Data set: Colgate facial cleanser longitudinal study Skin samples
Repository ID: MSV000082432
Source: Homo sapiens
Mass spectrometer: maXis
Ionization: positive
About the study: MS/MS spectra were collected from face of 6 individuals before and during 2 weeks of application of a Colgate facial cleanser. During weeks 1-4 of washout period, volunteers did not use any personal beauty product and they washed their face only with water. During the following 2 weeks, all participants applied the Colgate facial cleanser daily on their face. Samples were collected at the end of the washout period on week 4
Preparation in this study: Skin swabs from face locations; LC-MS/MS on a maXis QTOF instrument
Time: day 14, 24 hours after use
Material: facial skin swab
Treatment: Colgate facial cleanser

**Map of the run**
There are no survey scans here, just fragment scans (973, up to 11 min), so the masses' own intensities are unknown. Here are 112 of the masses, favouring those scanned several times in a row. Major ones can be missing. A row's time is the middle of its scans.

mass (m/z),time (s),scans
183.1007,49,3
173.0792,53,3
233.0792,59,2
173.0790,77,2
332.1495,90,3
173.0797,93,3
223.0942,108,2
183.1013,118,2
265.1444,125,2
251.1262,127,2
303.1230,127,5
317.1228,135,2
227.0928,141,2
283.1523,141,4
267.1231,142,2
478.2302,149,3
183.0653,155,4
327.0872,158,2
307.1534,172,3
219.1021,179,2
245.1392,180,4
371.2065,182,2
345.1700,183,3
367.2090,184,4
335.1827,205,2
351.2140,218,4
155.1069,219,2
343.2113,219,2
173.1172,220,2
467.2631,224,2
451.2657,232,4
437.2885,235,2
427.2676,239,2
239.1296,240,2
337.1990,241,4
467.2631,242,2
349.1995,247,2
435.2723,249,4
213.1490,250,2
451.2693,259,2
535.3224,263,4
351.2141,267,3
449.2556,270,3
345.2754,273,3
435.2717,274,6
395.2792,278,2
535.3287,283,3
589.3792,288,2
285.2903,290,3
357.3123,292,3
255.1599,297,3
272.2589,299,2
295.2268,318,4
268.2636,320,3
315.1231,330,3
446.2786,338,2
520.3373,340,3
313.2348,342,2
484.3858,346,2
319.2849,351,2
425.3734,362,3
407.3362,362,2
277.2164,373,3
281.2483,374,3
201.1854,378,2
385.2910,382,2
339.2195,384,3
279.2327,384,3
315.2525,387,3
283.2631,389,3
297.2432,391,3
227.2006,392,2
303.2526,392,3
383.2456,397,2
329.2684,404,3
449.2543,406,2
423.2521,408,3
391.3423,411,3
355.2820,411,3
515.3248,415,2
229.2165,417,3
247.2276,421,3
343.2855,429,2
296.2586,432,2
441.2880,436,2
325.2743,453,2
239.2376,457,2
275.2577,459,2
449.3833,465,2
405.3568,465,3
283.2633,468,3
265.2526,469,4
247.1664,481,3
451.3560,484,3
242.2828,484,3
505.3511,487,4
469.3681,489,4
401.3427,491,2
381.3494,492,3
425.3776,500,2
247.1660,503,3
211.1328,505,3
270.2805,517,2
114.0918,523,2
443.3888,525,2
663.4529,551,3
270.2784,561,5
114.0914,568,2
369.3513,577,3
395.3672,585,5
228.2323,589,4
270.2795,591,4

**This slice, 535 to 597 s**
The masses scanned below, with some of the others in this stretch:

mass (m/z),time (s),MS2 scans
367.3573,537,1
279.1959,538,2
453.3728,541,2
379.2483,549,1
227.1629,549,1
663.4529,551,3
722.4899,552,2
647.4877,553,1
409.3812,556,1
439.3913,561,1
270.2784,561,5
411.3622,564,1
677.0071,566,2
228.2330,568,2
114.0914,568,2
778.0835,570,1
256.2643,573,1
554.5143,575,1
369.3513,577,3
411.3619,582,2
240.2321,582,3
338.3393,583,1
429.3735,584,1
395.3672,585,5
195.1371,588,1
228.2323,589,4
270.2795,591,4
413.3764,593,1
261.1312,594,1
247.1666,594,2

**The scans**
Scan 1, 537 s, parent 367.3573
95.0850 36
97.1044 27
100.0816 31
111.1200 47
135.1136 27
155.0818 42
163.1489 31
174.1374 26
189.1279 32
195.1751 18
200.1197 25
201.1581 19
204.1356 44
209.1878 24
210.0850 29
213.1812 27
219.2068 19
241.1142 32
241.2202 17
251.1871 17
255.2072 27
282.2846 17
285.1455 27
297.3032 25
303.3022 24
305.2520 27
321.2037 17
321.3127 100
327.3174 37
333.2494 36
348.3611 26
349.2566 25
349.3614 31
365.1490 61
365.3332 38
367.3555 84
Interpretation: Best ion formula, uncertain: C24H47O2+. Some main peaks are unassigned, so the spectrum may be mixed.

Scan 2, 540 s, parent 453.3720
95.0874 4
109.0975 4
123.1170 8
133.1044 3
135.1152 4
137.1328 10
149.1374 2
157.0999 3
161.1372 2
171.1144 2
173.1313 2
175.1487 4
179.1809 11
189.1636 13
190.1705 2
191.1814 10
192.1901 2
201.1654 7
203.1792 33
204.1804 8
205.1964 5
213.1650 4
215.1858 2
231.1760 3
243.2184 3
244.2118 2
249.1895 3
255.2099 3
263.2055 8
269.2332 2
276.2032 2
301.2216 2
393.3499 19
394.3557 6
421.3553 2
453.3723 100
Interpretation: Composition C31H49O2+; not identified further. (p = 0.99).
Fragment ions: 123.1170: C9H15+ | 137.1328: C10H17+ | 157.0999: C12H13+ | 173.1313: C13H17+ | 175.1487: C13H19+ | 189.1636: C14H21+ | 203.1792: C15H23+ | 205.1964: C15H25+ | 213.1650: C16H21+ | 255.2099: C19H27+ (loss of C12H22O2) | 393.3499: C29H45+ (loss of C2H4O2) | 453.3723: precursor

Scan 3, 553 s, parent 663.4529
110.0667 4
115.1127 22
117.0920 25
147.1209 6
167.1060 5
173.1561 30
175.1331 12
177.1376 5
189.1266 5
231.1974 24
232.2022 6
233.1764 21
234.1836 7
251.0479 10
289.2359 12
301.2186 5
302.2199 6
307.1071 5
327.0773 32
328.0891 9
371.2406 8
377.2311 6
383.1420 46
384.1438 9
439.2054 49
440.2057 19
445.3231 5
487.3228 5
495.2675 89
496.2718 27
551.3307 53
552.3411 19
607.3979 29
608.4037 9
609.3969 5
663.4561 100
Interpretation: [M+H]+ of C42H63O4P. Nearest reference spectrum Tris(2,4-di-tert-butylphenyl)phosphate, CC(C)(C)c1ccc(OP(=O)(Oc2ccc(C(C)(C)C)cc2C(C)(C)C)Oc2ccc(C(C)(C)C)cc2C(C)(C)C)c(C(C)(C)C)c1; the fit is partial, so an isomer is as likely. (Organic acids and derivatives / Organic phosphoric acids and derivatives).
Fragment ions: 383.1420: C22H24O4P+ | 439.2054: C26H32O4P+ | 495.2675: C30H40O4P+ (loss of C12H24) | 551.3307: C34H48O4P+ (loss of C8H16) | 663.4561: precursor

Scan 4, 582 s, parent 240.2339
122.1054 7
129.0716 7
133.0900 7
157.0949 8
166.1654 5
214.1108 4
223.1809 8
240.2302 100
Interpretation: Best ion formula, uncertain: C15H30NO+. A better scan would help confirm this.

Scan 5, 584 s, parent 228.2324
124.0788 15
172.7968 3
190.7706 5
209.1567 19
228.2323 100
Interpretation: Best ion formula, uncertain: C14H30NO+. A better scan would help confirm this.

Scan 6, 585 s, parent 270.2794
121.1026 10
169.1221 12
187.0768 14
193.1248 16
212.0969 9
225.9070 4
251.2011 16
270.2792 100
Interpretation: Best ion formula, uncertain: C17H36NO+. A better scan would help confirm this.

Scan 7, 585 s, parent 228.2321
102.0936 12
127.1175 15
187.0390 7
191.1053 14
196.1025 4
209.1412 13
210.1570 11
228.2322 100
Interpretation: Best ion formula, uncertain: C14H30NO+. A better scan would help confirm this.

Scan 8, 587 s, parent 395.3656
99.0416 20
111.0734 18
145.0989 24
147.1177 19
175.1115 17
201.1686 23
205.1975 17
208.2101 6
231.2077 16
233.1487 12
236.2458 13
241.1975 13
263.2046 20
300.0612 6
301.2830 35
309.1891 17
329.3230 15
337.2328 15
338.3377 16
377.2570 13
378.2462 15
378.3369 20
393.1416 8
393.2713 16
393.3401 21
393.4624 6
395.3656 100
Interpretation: Losses from the precursor: NH3 to 378.3369. By mass alone: 147.1177 C11H15+.

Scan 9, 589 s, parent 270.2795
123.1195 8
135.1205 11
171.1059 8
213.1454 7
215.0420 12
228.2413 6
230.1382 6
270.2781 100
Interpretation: Best ion formula, uncertain: C17H36NO+. A better scan would help confirm this.

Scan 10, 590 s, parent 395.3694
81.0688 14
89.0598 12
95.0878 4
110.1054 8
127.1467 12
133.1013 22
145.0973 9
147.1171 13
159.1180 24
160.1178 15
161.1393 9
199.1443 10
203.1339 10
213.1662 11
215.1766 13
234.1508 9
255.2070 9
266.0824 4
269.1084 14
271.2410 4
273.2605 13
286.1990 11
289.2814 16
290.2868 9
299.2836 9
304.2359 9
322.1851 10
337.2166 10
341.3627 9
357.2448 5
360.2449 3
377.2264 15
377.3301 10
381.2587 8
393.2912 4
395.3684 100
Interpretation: By mass alone: 161.1393 C6H17N4O+, 147.1171 C11H15+, 133.1013 C10H13+, 127.1467 C9H19+, 89.0598 C4H9O2+.

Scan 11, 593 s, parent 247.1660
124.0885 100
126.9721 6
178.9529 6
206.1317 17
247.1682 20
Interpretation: Best ion formula, uncertain: C12H19N6+. A better scan would help confirm this. Some main peaks are unassigned, so the spectrum may be mixed.

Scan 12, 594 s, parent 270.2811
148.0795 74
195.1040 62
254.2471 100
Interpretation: Best ion formula, uncertain: C17H36NO+. A better scan would help confirm this.

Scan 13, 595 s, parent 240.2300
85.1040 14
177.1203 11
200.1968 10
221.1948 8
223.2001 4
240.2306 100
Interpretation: Composition C15H30NO+; not identified further. A better scan would help confirm this.

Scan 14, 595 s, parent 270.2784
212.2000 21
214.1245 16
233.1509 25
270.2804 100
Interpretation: Best ion formula, uncertain: C17H36NO+.

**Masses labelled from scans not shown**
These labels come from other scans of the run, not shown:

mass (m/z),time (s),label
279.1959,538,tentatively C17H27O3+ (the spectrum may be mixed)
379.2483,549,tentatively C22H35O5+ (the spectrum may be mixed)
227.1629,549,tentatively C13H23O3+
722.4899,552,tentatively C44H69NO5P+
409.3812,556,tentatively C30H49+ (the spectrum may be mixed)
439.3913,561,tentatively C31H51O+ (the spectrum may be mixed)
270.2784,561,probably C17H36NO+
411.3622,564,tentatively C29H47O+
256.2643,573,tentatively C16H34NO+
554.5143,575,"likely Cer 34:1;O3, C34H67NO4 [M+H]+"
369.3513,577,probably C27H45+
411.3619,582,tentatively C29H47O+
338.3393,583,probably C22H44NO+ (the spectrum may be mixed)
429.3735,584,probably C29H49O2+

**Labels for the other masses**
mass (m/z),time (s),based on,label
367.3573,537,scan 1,tentatively C24H47O2+ (the spectrum may be mixed)
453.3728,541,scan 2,C31H49O2+
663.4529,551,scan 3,"tentatively Tris(2,4-di-tert-butylphenyl)phosphate or an isomer, C42H63O4P [M+H]+, usually a lab contaminant"
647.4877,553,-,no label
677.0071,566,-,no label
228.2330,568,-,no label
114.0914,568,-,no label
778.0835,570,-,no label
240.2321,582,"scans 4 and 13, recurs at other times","tentatively C15H30NO+ (perhaps background, or a peak's tail)"
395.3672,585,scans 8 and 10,no label
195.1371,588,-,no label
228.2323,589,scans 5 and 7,tentatively C14H30NO+
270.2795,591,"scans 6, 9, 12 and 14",tentatively C17H36NO+
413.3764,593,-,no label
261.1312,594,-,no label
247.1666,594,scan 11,tentatively C12H19N6+ (the spectrum may be mixed)